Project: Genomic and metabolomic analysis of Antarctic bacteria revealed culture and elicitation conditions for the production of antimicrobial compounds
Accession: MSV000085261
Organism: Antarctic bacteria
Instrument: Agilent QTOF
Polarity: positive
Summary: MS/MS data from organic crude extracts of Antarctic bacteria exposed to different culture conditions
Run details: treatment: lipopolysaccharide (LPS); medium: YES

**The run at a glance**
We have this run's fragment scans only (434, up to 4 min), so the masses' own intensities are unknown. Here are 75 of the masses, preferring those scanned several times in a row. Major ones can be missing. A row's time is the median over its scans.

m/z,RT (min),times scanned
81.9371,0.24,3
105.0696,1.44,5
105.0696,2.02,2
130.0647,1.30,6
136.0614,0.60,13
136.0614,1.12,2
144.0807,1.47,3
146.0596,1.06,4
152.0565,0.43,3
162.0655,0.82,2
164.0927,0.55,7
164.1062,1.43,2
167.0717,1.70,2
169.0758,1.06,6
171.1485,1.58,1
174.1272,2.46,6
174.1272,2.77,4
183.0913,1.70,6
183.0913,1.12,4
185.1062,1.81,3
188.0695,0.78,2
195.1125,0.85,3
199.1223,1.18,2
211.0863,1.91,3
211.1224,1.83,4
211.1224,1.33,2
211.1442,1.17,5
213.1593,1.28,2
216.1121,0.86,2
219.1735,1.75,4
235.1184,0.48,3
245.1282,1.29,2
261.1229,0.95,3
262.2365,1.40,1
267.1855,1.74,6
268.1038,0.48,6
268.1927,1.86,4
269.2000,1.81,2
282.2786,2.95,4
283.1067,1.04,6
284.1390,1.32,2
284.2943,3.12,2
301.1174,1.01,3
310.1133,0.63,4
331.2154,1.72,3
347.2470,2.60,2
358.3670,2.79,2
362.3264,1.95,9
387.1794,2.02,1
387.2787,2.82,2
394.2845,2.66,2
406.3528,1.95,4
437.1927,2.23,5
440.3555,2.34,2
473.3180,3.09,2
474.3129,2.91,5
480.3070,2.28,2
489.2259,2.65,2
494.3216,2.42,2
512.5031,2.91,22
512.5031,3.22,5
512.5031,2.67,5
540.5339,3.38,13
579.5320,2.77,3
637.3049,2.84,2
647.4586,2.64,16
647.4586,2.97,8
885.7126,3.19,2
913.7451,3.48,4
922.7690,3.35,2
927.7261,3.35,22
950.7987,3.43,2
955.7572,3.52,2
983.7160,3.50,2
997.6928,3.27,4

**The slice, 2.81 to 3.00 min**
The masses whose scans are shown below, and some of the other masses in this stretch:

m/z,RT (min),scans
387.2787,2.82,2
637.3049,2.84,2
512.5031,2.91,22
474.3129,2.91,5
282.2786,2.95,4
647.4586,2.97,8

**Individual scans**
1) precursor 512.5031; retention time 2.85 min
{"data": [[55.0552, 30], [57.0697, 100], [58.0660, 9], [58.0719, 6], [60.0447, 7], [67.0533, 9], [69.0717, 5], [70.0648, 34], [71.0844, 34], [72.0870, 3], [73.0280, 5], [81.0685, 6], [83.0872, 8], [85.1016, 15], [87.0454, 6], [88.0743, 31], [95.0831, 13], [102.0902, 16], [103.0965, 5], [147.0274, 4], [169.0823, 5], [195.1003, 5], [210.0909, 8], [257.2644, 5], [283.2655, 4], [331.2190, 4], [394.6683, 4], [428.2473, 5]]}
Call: Tentative formulas, best first: C32H66NO3+, score 0.79. Under C32H66NO3+: fragment formulas: 102.0902 C5H12NO+, 88.0743 C4H10NO+, 87.0454 C4H7O2+, 85.1016 C6H13+, 81.0685 C6H9+, 73.0280 C3H5O2+, 71.0844 C5H11+, 70.0648 C4H8N+, 67.0533 C5H7+, 60.0447 C2H6NO+, 58.0660 C3H8N+, 57.0697 C4H9+, 55.0552 C4H7+.

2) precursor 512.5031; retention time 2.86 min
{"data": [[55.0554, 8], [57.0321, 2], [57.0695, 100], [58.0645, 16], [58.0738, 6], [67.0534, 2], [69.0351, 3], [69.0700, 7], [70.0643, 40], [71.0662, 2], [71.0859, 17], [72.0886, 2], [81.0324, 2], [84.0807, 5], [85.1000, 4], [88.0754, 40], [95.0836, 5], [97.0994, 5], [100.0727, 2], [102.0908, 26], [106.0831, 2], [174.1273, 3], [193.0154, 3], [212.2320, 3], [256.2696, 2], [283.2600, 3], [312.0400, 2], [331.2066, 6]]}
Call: Tentative formulas, best first: C32H66NO3+, score 0.81. Under C32H66NO3+: assigned ions: 102.0908 C5H12NO+, 97.0994 C7H13+, 88.0754 C4H10NO+, 84.0807 C5H10N+, 71.0859 C5H11+, 70.0643 C4H8N+, 69.0700 C5H9+, 58.0645 C3H8N+, 57.0695 C4H9+, 55.0554 C4H7+.

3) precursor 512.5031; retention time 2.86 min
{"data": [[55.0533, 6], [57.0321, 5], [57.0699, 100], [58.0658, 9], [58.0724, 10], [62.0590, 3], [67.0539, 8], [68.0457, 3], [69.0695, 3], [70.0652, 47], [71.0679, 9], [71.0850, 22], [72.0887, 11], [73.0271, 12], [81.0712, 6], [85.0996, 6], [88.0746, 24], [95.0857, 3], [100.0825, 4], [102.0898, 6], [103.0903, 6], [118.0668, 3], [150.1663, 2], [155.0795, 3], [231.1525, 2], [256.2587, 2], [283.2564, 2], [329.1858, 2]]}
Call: Tentative formulas, best first: C32H66NO3+, score 0.83. Under C32H66NO3+: fragment formulas: 102.0898 C5H12NO+, 88.0746 C4H10NO+, 85.0996 C6H13+, 81.0712 C6H9+, 73.0271 C3H5O2+, 71.0850 C5H11+, 70.0652 C4H8N+, 67.0539 C5H7+, 58.0658 C3H8N+, 57.0699 C4H9+, 57.0321 C3H5O+, 55.0533 C4H7+.

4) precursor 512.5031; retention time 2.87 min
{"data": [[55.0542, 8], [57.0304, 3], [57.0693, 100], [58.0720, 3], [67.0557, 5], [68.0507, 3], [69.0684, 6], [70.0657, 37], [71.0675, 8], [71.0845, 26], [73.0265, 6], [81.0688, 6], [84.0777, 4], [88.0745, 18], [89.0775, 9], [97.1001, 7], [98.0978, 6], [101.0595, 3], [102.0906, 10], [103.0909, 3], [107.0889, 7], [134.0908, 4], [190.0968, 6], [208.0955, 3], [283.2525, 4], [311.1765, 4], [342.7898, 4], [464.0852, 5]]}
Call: Tentative formulas, best first: C32H66NO3+, score 0.77. Under C32H66NO3+: fragments: 102.0906 C5H12NO+, 97.1001 C7H13+, 88.0745 C4H10NO+, 81.0688 C6H9+, 73.0265 C3H5O2+, 71.0845 C5H11+, 70.0657 C4H8N+, 69.0684 C5H9+, 57.0693 C4H9+, 55.0542 C4H7+.

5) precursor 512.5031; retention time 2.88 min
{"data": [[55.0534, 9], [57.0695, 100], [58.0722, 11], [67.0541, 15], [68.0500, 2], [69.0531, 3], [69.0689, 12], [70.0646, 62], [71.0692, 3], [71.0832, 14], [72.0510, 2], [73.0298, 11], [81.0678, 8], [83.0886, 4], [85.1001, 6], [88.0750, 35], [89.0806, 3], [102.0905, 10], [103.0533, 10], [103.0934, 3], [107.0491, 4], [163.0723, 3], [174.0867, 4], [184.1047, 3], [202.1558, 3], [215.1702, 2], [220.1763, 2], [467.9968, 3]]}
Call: Tentative formulas, best first: C32H66NO3+, score 0.82. Under C32H66NO3+: fragment formulas: 107.0491 C7H7O+, 103.0533 C8H7+, 102.0905 C5H12NO+, 88.0750 C4H10NO+, 85.1001 C6H13+, 73.0298 C3H5O2+, 70.0646 C4H8N+, 69.0689 C5H9+, 67.0541 C5H7+, 57.0695 C4H9+, 55.0534 C4H7+.

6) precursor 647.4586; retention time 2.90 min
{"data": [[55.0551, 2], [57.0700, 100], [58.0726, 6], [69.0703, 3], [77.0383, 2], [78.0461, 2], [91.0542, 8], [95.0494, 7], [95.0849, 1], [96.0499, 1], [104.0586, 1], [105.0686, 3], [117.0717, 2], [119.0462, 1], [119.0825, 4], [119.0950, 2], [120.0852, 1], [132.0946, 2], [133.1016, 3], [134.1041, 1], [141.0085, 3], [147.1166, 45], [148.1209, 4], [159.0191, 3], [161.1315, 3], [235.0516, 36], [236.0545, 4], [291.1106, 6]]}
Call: Tentatively Irgafos 168, CC(C)(C)c1ccc(OP(Oc2ccc(C(C)(C)C)cc2C(C)(C)C)Oc2ccc(C(C)(C)C)cc2C(C)(C)C)c(C(C)(C)C)c1 (C42H63O3P, [M+H]+). Class: Benzene and substituted derivatives.
Peak assignments: 57.0700: C4H9+; 91.0542: C7H7+; 147.1166: C11H15+; 291.1106: C16H20O3P+
Possible structures for C42H63O3P [M+H]+ (probability): Irgafos 168, CC(C)(C)c1ccc(OP(Oc2ccc(C(C)(C)C)cc2C(C)(C)C)Oc2ccc(C(C)(C)C)cc2C(C)(C)C)c(C(C)(C)C)c1, p=54%; other, p=46%

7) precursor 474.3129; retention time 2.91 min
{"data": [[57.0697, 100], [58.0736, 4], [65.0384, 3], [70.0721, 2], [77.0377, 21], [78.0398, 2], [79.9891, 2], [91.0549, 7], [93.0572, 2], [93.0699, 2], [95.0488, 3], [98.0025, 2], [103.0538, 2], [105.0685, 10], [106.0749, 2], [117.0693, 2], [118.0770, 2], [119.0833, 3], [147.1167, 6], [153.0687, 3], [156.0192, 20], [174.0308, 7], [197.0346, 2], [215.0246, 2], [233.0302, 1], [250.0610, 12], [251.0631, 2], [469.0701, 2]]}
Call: Ion formula probably C28H45NO3P+. Class: Benzene and substituted derivatives.
Peak assignments: 57.0697: C4H9+; 77.0377: C6H5+; 91.0549: C7H7+; 105.0685: C8H9+; 147.1167: C11H15+; 174.0308: C6H9NO3P+; 250.0610: C12H13NO3P+
Possible structures for C28H44NO3P [M+H]+ (probability): CC(C)(C)c1ccc(OP(N)(=O)Oc2ccc(C(C)(C)C)cc2C(C)(C)C)c(C(C)(C)C)c1 (in silico), p=15%; other, p=85%

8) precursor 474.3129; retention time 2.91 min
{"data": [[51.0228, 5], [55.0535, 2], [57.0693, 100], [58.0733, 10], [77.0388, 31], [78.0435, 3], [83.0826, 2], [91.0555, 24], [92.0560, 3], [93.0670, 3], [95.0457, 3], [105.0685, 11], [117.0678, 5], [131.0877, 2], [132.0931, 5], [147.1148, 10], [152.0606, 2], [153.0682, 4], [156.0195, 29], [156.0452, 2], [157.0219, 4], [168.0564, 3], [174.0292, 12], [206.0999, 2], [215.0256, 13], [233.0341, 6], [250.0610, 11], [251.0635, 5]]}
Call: Ion formula probably C28H45NO3P+. Class: Benzene and substituted derivatives.
Peak assignments: 51.0228: C4H3+; 57.0693: C4H9+; 77.0388: C6H5+; 91.0555: C7H7+; 105.0685: C8H9+; 147.1148: C11H15+; 174.0292: C6H9NO3P+; 233.0341: C12H10O3P+; 250.0610: C12H13NO3P+
Possible structures for C28H44NO3P [M+H]+ (probability): CC(C)(C)c1ccc(OP(N)(=O)Oc2ccc(C(C)(C)C)cc2C(C)(C)C)c(C(C)(C)C)c1 (in silico), p=15%; other, p=85%

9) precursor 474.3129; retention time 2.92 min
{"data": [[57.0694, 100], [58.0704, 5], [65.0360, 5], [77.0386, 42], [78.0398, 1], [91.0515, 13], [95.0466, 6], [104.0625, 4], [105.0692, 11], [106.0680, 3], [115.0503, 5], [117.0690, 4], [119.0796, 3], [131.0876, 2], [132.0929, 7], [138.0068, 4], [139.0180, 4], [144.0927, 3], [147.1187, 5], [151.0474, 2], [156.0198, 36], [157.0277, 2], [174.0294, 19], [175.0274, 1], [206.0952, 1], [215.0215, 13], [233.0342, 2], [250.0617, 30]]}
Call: Ion formula probably C28H45NO3P+. Class: Benzene and substituted derivatives.
Peak assignments: 57.0694: C4H9+; 77.0386: C6H5+; 105.0692: C8H9+; 174.0294: C6H9NO3P+; 250.0617: C12H13NO3P+
Possible structures for C28H44NO3P [M+H]+ (probability): CC(C)(C)c1ccc(OP(N)(=O)Oc2ccc(C(C)(C)C)cc2C(C)(C)C)c(C(C)(C)C)c1 (in silico), p=15%; other, p=85%

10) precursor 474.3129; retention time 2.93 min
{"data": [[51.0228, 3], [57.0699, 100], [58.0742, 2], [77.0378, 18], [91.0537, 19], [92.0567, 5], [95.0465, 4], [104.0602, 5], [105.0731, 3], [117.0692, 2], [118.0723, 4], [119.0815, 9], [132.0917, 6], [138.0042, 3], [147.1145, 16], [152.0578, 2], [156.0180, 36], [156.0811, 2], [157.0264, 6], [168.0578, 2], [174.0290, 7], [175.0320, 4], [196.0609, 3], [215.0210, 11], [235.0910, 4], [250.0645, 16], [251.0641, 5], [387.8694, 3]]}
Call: Ion formula probably C28H45NO3P+. Class: Benzene and substituted derivatives.
Peak assignments: 57.0699: C4H9+; 77.0378: C6H5+; 91.0537: C7H7+

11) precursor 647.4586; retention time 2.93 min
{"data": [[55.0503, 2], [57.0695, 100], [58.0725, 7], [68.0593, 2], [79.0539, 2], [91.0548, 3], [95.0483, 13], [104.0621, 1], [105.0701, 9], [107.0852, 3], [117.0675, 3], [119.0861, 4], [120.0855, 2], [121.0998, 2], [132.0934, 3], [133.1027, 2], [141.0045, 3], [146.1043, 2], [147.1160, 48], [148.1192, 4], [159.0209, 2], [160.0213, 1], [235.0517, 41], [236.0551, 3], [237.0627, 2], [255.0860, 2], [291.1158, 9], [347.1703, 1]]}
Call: Tentatively Irgafos 168, CC(C)(C)c1ccc(OP(Oc2ccc(C(C)(C)C)cc2C(C)(C)C)Oc2ccc(C(C)(C)C)cc2C(C)(C)C)c(C(C)(C)C)c1 (C42H63O3P, [M+H]+). Class: Benzene and substituted derivatives.
Peak assignments: 57.0695: C4H9+; 105.0701: C8H9+; 147.1160: C11H15+
Possible structures for C42H63O3P [M+H]+ (probability): Irgafos 168, CC(C)(C)c1ccc(OP(Oc2ccc(C(C)(C)C)cc2C(C)(C)C)Oc2ccc(C(C)(C)C)cc2C(C)(C)C)c(C(C)(C)C)c1, p=53%; other, p=47%

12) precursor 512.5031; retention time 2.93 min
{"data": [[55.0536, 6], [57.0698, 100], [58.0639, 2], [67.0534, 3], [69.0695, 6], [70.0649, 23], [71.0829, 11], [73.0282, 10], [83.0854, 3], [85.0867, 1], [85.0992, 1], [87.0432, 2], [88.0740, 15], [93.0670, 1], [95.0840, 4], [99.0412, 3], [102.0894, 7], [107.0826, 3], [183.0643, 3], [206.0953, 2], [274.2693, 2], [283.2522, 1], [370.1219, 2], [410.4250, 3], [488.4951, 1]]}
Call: Tentative formulas, best first: C32H66NO3+, score 0.74. Under C32H66NO3+: assigned ions: 102.0894 C5H12NO+, 88.0740 C4H10NO+, 73.0282 C3H5O2+, 70.0649 C4H8N+, 69.0695 C5H9+, 57.0698 C4H9+, 55.0536 C4H7+.

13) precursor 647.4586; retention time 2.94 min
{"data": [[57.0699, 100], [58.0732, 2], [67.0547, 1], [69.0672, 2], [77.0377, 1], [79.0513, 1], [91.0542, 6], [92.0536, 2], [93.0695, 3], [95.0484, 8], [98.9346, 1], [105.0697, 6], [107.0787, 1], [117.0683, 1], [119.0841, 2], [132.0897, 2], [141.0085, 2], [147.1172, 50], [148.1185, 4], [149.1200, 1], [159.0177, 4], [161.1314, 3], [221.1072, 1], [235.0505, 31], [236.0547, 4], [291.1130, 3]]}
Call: Tentatively Irgafos 168, CC(C)(C)c1ccc(OP(Oc2ccc(C(C)(C)C)cc2C(C)(C)C)Oc2ccc(C(C)(C)C)cc2C(C)(C)C)c(C(C)(C)C)c1 (C42H63O3P, [M+H]+). Class: Benzene and substituted derivatives.
Peak assignments: 57.0699: C4H9+; 91.0542: C7H7+; 105.0697: C8H9+; 147.1172: C11H15+; 235.0505: C12H12O3P+
Possible structures for C42H63O3P [M+H]+ (probability): Irgafos 168, CC(C)(C)c1ccc(OP(Oc2ccc(C(C)(C)C)cc2C(C)(C)C)Oc2ccc(C(C)(C)C)cc2C(C)(C)C)c(C(C)(C)C)c1, p=54%; other, p=46%

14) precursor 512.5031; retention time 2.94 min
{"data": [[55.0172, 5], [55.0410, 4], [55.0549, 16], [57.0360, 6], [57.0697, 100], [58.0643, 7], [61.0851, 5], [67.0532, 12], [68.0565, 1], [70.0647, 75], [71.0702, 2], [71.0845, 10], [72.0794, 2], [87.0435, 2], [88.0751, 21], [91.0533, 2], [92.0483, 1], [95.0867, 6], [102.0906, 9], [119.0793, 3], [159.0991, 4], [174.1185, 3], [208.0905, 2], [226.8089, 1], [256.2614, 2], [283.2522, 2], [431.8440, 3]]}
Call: Ion formula probably C32H66NO3+.
Peak assignments: 55.0172: C3H3O+; 55.0549: C4H7+; 57.0697: C4H9+; 67.0532: C5H7+; 71.0845: C5H11+; 95.0867: C7H11+

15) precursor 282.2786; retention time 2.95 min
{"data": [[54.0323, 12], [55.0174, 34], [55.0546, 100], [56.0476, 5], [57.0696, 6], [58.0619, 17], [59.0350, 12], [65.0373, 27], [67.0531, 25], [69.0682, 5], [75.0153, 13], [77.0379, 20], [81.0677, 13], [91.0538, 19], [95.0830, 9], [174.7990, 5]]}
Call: Tentatively the lipid FA 18:1 amide (C18H35NO, [M+H]+).
Peak assignments: 54.0323: C3H4N+; 55.0174: C3H3O+; 55.0546: C4H7+; 57.0696: C4H9+; 65.0373: C5H5+; 67.0531: C5H7+; 69.0682: C5H9+; 77.0379: C6H5+; 91.0538: C7H7+

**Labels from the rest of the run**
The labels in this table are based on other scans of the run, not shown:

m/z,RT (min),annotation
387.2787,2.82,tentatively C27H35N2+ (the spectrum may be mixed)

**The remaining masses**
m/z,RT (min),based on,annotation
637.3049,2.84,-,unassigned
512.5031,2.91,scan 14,tentatively C32H66NO3+
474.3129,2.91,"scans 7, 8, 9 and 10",tentatively C28H45NO3P+
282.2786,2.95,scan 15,"tentatively FA 18:1 amide, C18H35NO [M+H]+, usually a lab contaminant"
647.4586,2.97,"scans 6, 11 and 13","tentatively Irgafos 168, C42H63O3P [M+H]+, usually a lab contaminant"